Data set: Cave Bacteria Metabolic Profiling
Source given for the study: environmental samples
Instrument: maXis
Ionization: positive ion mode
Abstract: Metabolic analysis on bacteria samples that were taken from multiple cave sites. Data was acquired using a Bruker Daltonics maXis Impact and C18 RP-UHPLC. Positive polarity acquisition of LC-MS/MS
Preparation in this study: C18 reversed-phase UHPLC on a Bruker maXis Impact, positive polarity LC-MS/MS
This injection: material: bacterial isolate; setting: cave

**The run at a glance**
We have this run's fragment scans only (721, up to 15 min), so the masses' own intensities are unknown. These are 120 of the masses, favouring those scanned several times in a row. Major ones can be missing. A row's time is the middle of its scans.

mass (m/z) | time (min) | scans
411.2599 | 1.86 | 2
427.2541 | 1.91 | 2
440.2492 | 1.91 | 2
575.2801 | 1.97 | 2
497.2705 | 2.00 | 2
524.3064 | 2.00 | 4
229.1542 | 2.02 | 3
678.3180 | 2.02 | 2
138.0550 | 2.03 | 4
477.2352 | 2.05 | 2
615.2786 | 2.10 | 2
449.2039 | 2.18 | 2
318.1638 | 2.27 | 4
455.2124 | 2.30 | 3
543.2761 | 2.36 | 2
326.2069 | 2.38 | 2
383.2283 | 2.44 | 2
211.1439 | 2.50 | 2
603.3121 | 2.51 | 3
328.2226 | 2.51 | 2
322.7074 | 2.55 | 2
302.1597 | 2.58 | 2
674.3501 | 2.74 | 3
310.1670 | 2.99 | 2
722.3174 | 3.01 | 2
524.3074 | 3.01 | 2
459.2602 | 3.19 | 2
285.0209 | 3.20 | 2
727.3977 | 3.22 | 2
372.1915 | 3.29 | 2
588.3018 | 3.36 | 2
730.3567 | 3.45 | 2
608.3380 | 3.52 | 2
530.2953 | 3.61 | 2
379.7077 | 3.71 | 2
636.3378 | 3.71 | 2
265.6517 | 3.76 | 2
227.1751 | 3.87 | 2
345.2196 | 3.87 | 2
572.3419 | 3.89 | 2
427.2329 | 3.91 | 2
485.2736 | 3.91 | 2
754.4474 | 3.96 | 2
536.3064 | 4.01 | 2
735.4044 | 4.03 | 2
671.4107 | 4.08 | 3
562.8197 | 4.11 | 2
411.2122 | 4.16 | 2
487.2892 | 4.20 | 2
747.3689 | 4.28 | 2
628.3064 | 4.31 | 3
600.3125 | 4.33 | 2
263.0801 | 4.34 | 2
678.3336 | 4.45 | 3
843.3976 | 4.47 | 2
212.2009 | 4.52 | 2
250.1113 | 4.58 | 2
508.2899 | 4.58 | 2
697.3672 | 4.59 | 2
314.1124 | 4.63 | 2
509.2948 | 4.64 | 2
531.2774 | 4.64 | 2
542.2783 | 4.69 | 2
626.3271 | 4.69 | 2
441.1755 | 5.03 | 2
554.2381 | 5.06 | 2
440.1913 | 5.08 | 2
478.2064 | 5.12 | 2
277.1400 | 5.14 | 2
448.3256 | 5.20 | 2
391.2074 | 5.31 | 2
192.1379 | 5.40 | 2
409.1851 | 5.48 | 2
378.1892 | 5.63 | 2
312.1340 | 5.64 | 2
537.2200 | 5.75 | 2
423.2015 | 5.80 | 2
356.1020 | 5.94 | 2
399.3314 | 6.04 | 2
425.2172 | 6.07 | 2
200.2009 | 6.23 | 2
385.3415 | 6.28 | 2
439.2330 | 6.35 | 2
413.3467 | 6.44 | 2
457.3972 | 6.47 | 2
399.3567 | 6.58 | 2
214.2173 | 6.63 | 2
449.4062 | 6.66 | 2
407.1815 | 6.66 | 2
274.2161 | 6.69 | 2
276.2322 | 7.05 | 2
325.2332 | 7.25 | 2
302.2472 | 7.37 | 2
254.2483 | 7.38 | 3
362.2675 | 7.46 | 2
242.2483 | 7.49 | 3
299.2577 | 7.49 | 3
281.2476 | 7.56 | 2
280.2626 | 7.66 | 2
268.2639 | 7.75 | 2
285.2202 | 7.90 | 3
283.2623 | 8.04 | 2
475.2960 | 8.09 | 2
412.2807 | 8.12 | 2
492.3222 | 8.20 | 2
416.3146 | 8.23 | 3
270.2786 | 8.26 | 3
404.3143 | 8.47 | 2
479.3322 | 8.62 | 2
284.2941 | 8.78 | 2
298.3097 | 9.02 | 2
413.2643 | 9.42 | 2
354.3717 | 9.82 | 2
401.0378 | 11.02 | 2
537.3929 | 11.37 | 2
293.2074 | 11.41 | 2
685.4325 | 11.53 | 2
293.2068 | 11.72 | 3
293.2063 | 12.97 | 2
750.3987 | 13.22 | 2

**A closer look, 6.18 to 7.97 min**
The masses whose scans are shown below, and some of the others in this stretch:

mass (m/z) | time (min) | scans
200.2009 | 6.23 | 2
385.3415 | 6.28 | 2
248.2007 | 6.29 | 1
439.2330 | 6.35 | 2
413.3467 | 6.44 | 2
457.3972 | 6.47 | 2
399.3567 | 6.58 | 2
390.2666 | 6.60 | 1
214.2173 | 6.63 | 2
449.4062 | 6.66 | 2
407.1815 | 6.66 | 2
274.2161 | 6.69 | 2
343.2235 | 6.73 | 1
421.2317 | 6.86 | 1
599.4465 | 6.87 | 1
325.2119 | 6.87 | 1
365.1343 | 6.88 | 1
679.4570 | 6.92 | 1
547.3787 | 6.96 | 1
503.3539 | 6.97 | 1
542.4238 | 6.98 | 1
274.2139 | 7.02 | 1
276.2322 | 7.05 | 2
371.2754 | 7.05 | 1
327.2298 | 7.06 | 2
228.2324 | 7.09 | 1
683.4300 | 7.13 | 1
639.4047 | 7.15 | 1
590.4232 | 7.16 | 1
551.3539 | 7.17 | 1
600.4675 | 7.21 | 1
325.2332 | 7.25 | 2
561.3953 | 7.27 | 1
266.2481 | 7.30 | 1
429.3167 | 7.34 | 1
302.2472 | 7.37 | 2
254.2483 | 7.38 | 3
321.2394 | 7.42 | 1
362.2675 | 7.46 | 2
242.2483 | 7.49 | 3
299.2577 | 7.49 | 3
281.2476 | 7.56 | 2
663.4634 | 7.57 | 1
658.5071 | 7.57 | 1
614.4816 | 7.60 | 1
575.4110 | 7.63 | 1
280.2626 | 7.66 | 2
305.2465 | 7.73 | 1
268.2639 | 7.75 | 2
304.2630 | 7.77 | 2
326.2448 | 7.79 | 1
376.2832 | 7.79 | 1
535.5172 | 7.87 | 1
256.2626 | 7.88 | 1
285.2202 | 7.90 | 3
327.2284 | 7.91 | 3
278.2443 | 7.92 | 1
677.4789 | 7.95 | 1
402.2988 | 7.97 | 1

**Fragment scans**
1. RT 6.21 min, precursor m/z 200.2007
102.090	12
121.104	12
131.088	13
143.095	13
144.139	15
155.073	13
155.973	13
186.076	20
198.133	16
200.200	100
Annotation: Best ion formula, uncertain: C12H26NO+. Some main peaks are unassigned, so the spectrum may be mixed.

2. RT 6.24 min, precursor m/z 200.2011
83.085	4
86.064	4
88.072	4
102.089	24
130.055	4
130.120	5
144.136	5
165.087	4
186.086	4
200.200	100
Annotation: Best ion formula, uncertain: C12H26NO+.

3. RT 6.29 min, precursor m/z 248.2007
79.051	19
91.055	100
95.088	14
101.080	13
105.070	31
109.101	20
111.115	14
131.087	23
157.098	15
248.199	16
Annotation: Best ion formula, uncertain: C16H26NO+.
Candidates for C16H25NO [M+H]+, with the chance of each: 0.14 2-(4-benzyl-2,2-dimethyloxan-4-yl)ethanamine, CC1(C)CC(CCN)(Cc2ccccc2)CCO1; 0.04 2-[1-(1-aminoethyl)-2-phenylcyclohexyl]ethanol, CC(N)C1(CCO)CCCCC1c1ccccc1; 0.03 2-(4-phenyl-2-propan-2-yloxan-4-yl)ethanamine, CC(C)C1CC(CCN)(c2ccccc2)CCO1; 0.79 something else
Assigned peaks: 91.055 C7H7+; 105.070 C8H9+; 109.101 C8H13+; 111.115 C8H15+; 131.087 C10H11+; 248.199 C16H26NO+ precursor

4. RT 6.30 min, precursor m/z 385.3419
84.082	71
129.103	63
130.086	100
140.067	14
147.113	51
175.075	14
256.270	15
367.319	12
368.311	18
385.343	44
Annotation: Ion C22H45N2O3+, likely [M+H]+ of C22H44N2O3; structure open. Class: Carboxylic acids and derivatives.
Candidates for C22H44N2O3 [M+H]+, with the chance of each: 0.15 2-amino-6-(hexadecanoylamino)hexanoic acid, CCCCCCCCCCCCCCCC(=O)NCCCCC(N)C(=O)O; 0.12 Lys-C16:0, CCCCCCCCCCCCCCCC(=O)NC(CCCCN)C(=O)O; 0.73 something else
Assigned peaks: 84.082 C5H10N+; 129.103 C6H13N2O+; 130.086 C6H12NO2+; 147.113 C6H15N2O2+; 385.343 C22H45N2O3+ precursor

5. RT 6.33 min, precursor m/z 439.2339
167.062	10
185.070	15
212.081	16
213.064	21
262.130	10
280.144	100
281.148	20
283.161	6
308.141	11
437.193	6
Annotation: Ion C24H31N4O4+, likely [M+H]+ of C24H30N4O4; structure open. Class: Carboxylic acids and derivatives.
Assigned peaks: 167.062 C11H7N2+; 185.070 C11H9N2O+; 212.081 C12H10N3O+; 280.144 C17H18N3O+

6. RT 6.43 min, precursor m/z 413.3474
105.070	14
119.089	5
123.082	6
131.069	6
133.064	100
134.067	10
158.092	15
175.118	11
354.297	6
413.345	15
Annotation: [M+H]+ of C22H44N4O3; a weak lead is C16:0 N-Acyl Arginine, CCCCCCCCCCCCCCCC(=O)NC(CCCN=C(N)N)C(=O)O or something close to it. A better scan would help confirm this.
Candidates for C22H44N4O3 [M+H]+, with the chance of each: 0.31 C16:0 N-Acyl Arginine, CCCCCCCCCCCCCCCC(=O)NC(CCCN=C(N)N)C(=O)O; 0.69 something else
Assigned peaks: 105.070 C8H9+; 123.082 C8H11O+; 133.064 C9H9O+; 158.092 C6H12N3O2+; 175.118 C6H15N4O2+; 354.297 C21H40NO3+ (loss of CH5N3); 413.345 C22H45N4O3+ precursor

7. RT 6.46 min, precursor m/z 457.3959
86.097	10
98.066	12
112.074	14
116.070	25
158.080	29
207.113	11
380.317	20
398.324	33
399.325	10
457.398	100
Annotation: Losses from the precursor: C3H9N to 398.324. By mass alone: 116.070 C5H10NO2+, 86.097 C5H12N+.

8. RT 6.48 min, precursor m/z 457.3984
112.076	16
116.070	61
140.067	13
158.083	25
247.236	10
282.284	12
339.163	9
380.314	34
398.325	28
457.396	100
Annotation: Losses from the precursor: C3H9N to 398.325. By mass alone: 116.070 C5H10NO2+. Tentative formulas, best first: C26H53N2O4+, score 0.18.

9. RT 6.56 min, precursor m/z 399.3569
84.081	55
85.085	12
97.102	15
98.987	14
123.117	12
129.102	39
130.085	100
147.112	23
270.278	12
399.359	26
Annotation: Ion C23H47N2O3+, likely [M+H]+ of C23H46N2O3; structure open. Class: Carboxylic acids and derivatives.
Candidates for C23H46N2O3 [M+H]+, with the chance of each: 0.13 Lys-C17:0, CCCCCCCCCCCCCCCCC(=O)NC(CCCCN)C(=O)O (in silico); 0.87 something else
Assigned peaks: 84.081 C5H10N+; 97.102 C7H13+; 123.117 C9H15+; 129.102 C6H13N2O+; 130.085 C6H12NO2+; 147.112 C6H15N2O2+; 270.278 C17H36NO+; 399.359 C23H47N2O3+ precursor

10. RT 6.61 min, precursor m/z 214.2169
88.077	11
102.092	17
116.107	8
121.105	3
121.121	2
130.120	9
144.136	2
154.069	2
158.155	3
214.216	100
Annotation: Ion C13H28NO+, likely [M+H]+ of C13H27NO; structure open.
Assigned peaks: 88.077 C4H10NO+; 102.092 C5H12NO+; 116.107 C6H14NO+ (loss of C7H14); 158.155 C9H20NO+ (loss of C4H8); 214.216 C13H28NO+ precursor

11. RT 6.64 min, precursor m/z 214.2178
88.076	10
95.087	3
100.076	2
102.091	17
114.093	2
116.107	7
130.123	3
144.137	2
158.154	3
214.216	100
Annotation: Ion formula C13H28NO+; adduct and structure open.
Assigned peaks: 88.076 C4H10NO+; 95.087 C7H11+; 100.076 C5H10NO+; 102.091 C5H12NO+; 116.107 C6H14NO+ (loss of C7H14); 130.123 C7H16NO+ (loss of C6H12); 144.137 C8H18NO+ (loss of C5H10); 158.154 C9H20NO+ (loss of C4H8); 214.216 C13H28NO+ precursor

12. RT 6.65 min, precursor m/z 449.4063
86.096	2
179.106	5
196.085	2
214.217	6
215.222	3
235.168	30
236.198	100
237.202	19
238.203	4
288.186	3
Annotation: Appears at about the same time as scan 10, and together they fit one molecule, C13H27NO, as [M+H]+ there and [2M+Na]+ here. Going by this scan only: Tentative formulas, best first: C28H53N2O2+, score 0.12.

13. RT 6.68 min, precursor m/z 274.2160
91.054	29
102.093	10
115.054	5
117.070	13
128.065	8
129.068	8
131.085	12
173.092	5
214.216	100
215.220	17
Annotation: Best ion formula, uncertain: C18H28NO+.

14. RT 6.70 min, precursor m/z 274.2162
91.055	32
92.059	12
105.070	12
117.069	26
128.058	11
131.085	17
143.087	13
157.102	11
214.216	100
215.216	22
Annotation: Best ion formula, uncertain: C18H28NO+.

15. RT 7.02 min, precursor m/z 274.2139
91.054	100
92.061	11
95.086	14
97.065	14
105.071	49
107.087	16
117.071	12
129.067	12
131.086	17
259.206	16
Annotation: By mass alone: 107.087 C8H11+, 95.086 C7H11+. Tentative formulas, best first: C18H28NO+, score 0.20.

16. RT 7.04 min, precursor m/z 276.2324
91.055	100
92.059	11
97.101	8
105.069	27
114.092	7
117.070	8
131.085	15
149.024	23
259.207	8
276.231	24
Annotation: Best ion formula, uncertain: C18H30NO+.
Assigned peaks: 91.055 C7H7+; 97.101 C7H13+; 105.069 C8H9+; 114.092 C6H12NO+; 117.070 C9H9+; 131.085 C10H11+; 259.207 C18H27O+ (loss of NH3); 276.231 C18H30NO+ precursor

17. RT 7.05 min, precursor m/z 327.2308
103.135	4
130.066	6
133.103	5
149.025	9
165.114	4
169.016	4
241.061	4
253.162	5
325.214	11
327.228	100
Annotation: Best ion formula, uncertain: C22H31O2+. A better scan would help confirm this.

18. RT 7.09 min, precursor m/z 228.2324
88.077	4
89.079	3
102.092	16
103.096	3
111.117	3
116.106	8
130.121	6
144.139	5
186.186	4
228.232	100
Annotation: Ion formula C14H30NO+; adduct and structure open.
Candidates for C14H29NO [M+H]+, with the chance of each: 0.05 NN-Dimethyllauramide, CCCCCCCCCCCC(=O)N(C)C; 0.05 N-heptylheptanamide, CCCCCCCNC(=O)CCCCCC; 0.03 Tetradecanamide, CCCCCCCCCCCCCC(N)=O; 0.87 something else
Assigned peaks: 88.077 C4H10NO+; 102.092 C5H12NO+; 111.117 C8H15+; 116.106 C6H14NO+; 130.121 C7H16NO+ (loss of C7H14); 144.139 C8H18NO+ (loss of C6H12); 186.186 C11H24NO+ (loss of C3H6); 228.232 C14H30NO+ precursor

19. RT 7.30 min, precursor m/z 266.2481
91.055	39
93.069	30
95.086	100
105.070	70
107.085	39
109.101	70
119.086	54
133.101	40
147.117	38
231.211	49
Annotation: Ion formula C17H32NO+; adduct and structure open.
Assigned peaks: 91.055 C7H7+; 93.069 C7H9+; 95.086 C7H11+; 105.070 C8H9+; 107.085 C8H11+; 109.101 C8H13+; 119.086 C9H11+; 133.101 C10H13+; 231.211 C17H27+ (loss of H2O + NH3)

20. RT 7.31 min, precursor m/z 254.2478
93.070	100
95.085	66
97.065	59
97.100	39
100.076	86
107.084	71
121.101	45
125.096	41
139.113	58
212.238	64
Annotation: Best ion formula, uncertain: C16H32NO+.
Assigned peaks: 93.070 C7H9+; 95.085 C7H11+; 97.065 C6H9O+; 97.100 C7H13+; 100.076 C5H10NO+; 107.084 C8H11+; 121.101 C9H13+; 125.096 C8H13O+; 139.113 C9H15O+; 212.238 C14H30N+ (loss of C2H2O)

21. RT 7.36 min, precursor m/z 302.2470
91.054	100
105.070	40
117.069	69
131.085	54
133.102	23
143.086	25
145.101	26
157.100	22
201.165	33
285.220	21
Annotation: Best ion formula, uncertain: C20H32NO+.
Assigned peaks: 91.054 C7H7+; 105.070 C8H9+; 117.069 C9H9+; 131.085 C10H11+; 133.102 C10H13+; 143.086 C11H11+; 145.101 C11H13+; 157.100 C12H13+; 201.165 C15H21+; 285.220 C20H29O+ (loss of NH3)

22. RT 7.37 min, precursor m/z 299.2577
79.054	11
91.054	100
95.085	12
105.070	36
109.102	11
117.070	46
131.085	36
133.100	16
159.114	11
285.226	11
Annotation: Best ion formula, uncertain: C18H35O3+. A better scan would help confirm this.
Assigned peaks: 79.054 C6H7+; 91.054 C7H7+; 95.085 C7H11+; 105.070 C8H9+; 109.102 C8H13+; 117.070 C9H9+; 131.085 C10H11+; 133.100 C10H13+

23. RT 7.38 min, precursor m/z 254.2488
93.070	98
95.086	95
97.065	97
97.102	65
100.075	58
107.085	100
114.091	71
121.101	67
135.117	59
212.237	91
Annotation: Ion formula C16H32NO+; adduct and structure open.
Assigned peaks: 93.070 C7H9+; 95.086 C7H11+; 97.065 C6H9O+; 97.102 C7H13+; 100.075 C5H10NO+; 107.085 C8H11+; 114.091 C6H12NO+; 121.101 C9H13+; 135.117 C10H15+; 212.237 C14H30N+ (loss of C2H2O)

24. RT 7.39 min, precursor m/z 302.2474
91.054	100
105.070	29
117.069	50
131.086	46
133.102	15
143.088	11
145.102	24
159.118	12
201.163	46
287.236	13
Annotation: Best ion formula, uncertain: C20H32NO+.
Assigned peaks: 91.054 C7H7+; 105.070 C8H9+; 117.069 C9H9+; 131.086 C10H11+; 133.102 C10H13+; 143.088 C11H11+; 145.102 C11H13+; 159.118 C12H15+; 201.163 C15H21+

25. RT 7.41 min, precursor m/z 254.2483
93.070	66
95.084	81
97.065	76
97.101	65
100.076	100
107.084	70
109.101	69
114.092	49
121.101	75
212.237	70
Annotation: Ion formula C16H32NO+; adduct and structure open.
Assigned peaks: 93.070 C7H9+; 95.084 C7H11+; 97.065 C6H9O+; 97.101 C7H13+; 100.076 C5H10NO+; 107.084 C8H11+; 109.101 C8H13+; 114.092 C6H12NO+; 121.101 C9H13+; 212.237 C14H30N+ (loss of C2H2O)

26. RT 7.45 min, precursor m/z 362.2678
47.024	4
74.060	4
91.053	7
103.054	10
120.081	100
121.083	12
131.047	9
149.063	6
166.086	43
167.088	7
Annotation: Ion C22H36NO3+, likely [M+H]+ of C22H35NO3; structure open. Class: Carboxylic acids and derivatives.
Candidates for C22H35NO3 [M+H]+, with the chance of each: 0.07 3-phenyl-2-(tridecanoylamino)propanoic acid, CCCCCCCCCCCCC(=O)NC(Cc1ccccc1)C(=O)O (in silico); 0.93 something else
Assigned peaks: 91.053 C7H7+; 103.054 C8H7+; 120.081 C8H10N+; 166.086 C9H12NO2+

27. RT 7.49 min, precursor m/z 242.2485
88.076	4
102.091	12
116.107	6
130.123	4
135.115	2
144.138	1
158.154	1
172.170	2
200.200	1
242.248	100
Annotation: Ion C15H32NO+, likely [M+H]+ of C15H31NO; structure open.
Assigned peaks: 88.076 C4H10NO+; 102.091 C5H12NO+; 116.107 C6H14NO+; 130.123 C7H16NO+; 144.138 C8H18NO+ (loss of C7H14); 158.154 C9H20NO+ (loss of C6H12); 172.170 C10H22NO+ (loss of C5H10); 200.200 C12H26NO+ (loss of C3H6); 242.248 C15H32NO+ precursor

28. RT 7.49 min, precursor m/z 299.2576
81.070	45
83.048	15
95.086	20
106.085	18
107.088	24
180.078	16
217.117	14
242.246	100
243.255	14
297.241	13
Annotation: Best ion formula, uncertain: C18H35O3+. A better scan would help confirm this. Some main peaks are unassigned, so the spectrum may be mixed.

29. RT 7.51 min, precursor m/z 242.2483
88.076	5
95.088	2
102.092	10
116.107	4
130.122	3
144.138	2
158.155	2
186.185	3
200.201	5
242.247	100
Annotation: Ion C15H32NO+, likely [M+H]+ of C15H31NO; structure open.
Assigned peaks: 88.076 C4H10NO+; 102.092 C5H12NO+; 116.107 C6H14NO+; 130.122 C7H16NO+; 144.138 C8H18NO+ (loss of C7H14); 158.155 C9H20NO+ (loss of C6H12); 186.185 C11H24NO+ (loss of C4H8); 200.201 C12H26NO+ (loss of C3H6); 242.247 C15H32NO+ precursor

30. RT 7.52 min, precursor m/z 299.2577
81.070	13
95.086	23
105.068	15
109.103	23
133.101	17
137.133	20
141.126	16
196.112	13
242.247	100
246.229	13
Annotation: Best ion formula, uncertain: C18H35O3+. A better scan would help confirm this. Some main peaks are unassigned, so the spectrum may be mixed.

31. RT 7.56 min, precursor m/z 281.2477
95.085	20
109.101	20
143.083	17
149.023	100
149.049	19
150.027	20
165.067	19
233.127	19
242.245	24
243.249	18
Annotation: Best ion formula, uncertain: C18H33O2+. A better scan would help confirm this. Some main peaks are unassigned, so the spectrum may be mixed.

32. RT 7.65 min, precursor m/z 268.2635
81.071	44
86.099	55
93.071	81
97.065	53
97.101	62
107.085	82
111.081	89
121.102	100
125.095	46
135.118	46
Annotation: Ion C17H34NO+, likely [M+H]+ of C17H33NO; structure open.
Assigned peaks: 81.071 C6H9+; 93.071 C7H9+; 97.065 C6H9O+; 97.101 C7H13+; 107.085 C8H11+; 111.081 C7H11O+; 121.102 C9H13+; 125.095 C8H13O+; 135.118 C10H15+

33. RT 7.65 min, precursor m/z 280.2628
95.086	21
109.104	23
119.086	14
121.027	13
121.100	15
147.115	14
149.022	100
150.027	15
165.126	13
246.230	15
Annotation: Best ion formula, uncertain: C18H34NO+. Some main peaks are unassigned, so the spectrum may be mixed.

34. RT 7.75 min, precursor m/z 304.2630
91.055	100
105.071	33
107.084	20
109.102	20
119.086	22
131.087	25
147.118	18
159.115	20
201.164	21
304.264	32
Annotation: Ion C20H34NO+, likely [M+H]+ of C20H33NO; structure open.
Candidates for C20H33NO [M+H]+, with the chance of each: 0.19 NC(=O)CCCCCCCCCCCCCc1ccccc1 (in silico); 0.81 something else
Assigned peaks: 91.055 C7H7+; 105.071 C8H9+; 107.084 C8H11+; 109.102 C8H13+; 119.086 C9H11+; 131.087 C10H11+; 147.118 C11H15+; 201.164 C15H21+; 304.264 C20H34NO+ precursor

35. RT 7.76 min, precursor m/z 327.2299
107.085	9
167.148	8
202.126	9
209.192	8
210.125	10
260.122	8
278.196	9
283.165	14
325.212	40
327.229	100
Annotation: Ion formula C20H32NaO2+; adduct and structure open. This ion alone may not settle the call.

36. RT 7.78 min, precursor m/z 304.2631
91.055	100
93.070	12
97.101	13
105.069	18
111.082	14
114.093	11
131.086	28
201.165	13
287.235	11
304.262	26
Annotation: Best ion formula, uncertain: C20H34NO+.
Assigned peaks: 91.055 C7H7+; 93.070 C7H9+; 97.101 C7H13+; 105.069 C8H9+; 111.082 C7H11O+; 114.093 C6H12NO+; 131.086 C10H11+; 201.165 C15H21+; 287.235 C20H31O+ (loss of NH3); 304.262 C20H34NO+ precursor

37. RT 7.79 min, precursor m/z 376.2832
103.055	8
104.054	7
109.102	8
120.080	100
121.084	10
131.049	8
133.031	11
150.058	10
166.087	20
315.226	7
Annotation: Ion C23H38NO3+, likely [M+H]+ of C23H37NO3; structure open. Class: Carboxylic acids and derivatives.
Candidates for C23H37NO3 [M+H]+, with the chance of each: 0.32 N-Tetradecanoylphenylalanine, CCCCCCCCCCCCCC(=O)NC(Cc1ccccc1)C(=O)O; 0.68 something else
Assigned peaks: 103.055 C8H7+; 109.102 C8H13+; 120.080 C8H10N+; 131.049 C9H7O+; 166.087 C9H12NO2+

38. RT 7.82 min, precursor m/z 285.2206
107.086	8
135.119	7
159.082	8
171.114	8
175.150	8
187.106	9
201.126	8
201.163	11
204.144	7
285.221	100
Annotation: Best ion formula, uncertain: C20H29O+.

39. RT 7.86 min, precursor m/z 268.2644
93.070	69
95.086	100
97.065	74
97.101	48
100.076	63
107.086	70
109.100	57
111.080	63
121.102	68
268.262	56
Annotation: Tentatively the lipid FA 17:1 amide (C17H33NO, [M+H]+).
Assigned peaks: 93.070 C7H9+; 95.086 C7H11+; 97.065 C6H9O+; 97.101 C7H13+; 100.076 C5H10NO+; 107.086 C8H11+; 109.100 C8H13+; 111.080 C7H11O+; 121.102 C9H13+; 268.262 C17H34NO+ precursor

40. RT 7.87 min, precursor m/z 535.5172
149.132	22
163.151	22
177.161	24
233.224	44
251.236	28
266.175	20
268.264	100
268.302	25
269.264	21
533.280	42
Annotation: Best ion formula, uncertain: C34H67N2O2+. This ion alone may not settle the call.

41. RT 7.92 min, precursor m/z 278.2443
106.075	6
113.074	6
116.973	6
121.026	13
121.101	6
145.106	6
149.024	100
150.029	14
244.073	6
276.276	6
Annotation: Best ion formula, uncertain: C16H33NNaO+. This ion alone may not settle the call.

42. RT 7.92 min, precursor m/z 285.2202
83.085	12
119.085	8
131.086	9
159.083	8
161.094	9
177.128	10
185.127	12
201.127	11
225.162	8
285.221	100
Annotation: Best ion formula, uncertain: C20H29O+.
Assigned peaks: 83.085 C6H11+; 119.085 C9H11+; 131.086 C10H11+; 177.128 C12H17O+; 201.127 C14H17O+ (loss of C6H12); 225.162 C17H21+ (loss of C3H8O); 285.221 C20H29O+ precursor

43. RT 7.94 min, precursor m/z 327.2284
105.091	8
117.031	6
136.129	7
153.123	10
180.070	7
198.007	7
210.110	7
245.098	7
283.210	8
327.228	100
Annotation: Ion formula C20H32NaO2+; adduct and structure open. This ion alone may not settle the call.

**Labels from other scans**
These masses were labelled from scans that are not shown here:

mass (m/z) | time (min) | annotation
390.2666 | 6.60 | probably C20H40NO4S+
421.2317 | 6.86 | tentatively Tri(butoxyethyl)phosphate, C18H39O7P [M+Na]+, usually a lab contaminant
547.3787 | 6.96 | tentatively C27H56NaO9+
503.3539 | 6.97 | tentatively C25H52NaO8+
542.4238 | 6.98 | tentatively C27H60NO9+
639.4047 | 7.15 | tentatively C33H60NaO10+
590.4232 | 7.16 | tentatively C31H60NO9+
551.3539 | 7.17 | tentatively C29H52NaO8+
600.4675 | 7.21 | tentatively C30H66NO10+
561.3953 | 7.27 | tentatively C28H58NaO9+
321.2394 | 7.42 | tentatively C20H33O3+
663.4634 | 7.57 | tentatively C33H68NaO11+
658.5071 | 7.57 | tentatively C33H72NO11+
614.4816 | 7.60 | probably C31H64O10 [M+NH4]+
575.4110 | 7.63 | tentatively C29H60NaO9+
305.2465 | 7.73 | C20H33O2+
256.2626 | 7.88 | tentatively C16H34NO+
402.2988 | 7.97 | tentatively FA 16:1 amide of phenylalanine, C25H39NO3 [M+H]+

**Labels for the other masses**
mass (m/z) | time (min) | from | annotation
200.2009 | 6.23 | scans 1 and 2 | tentatively C12H26NO+ (the spectrum may be mixed)
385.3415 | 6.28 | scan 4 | probably C22H44N2O3 [M+H]+
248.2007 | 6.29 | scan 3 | tentatively C16H26NO+
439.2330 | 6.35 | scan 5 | probably C24H30N4O4 [M+H]+
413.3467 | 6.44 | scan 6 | tentatively C16:0 N-Acyl Arginine or an isomer, C22H44N4O3 [M+H]+
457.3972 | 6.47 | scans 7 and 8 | unassigned
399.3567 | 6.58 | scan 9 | probably C23H46N2O3 [M+H]+
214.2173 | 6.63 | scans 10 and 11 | probably C13H27NO [M+H]+
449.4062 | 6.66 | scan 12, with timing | probably [2M+Na]+ of the molecule that gives 214.2173 (C13H27NO)
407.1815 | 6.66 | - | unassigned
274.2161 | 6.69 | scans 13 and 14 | tentatively C18H28NO+
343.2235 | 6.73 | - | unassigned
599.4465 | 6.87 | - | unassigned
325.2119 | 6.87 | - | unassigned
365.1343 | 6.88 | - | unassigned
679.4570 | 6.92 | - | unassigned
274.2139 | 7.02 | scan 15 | unassigned
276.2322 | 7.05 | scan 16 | tentatively C18H30NO+
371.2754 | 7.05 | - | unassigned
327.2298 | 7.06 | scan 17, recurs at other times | tentatively C22H31O2+ (perhaps background, or a peak's tail)
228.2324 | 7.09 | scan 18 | C14H30NO+
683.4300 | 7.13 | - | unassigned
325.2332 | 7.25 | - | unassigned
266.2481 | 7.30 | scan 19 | C17H32NO+
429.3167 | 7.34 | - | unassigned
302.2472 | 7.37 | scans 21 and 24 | tentatively C20H32NO+
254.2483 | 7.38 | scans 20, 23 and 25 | tentatively C16H32NO+
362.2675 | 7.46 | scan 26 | probably C22H35NO3 [M+H]+
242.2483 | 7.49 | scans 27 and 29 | probably C15H31NO [M+H]+
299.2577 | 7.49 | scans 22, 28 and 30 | tentatively C18H35O3+
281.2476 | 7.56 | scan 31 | tentatively C18H33O2+ (the spectrum may be mixed)
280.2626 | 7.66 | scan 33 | tentatively C18H34NO+ (the spectrum may be mixed)
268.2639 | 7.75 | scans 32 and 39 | tentatively FA 17:1 amide, C17H33NO [M+H]+, usually a lab contaminant
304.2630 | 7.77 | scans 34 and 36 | probably C20H33NO [M+H]+
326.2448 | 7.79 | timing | probably [M+Na]+ of the molecule that gives 304.2630 (C20H33NO)
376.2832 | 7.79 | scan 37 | probably C23H37NO3 [M+H]+
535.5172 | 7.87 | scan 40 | tentatively C34H67N2O2+
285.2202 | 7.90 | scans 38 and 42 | tentatively C20H29O+
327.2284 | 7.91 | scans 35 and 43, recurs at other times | probably C20H32NaO2+ (perhaps background, or a peak's tail)
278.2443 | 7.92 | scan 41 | tentatively C16H33NNaO+
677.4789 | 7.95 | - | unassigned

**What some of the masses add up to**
- At 6.63 min, 2 masses probably come from one molecule, C13H27NO: 214.2173 [M+H]+ and 449.4062 [2M+Na]+.
- At 7.77 min, 2 masses probably come from one molecule, C20H33NO: 304.2630 [M+H]+ and 326.2448 [M+Na]+.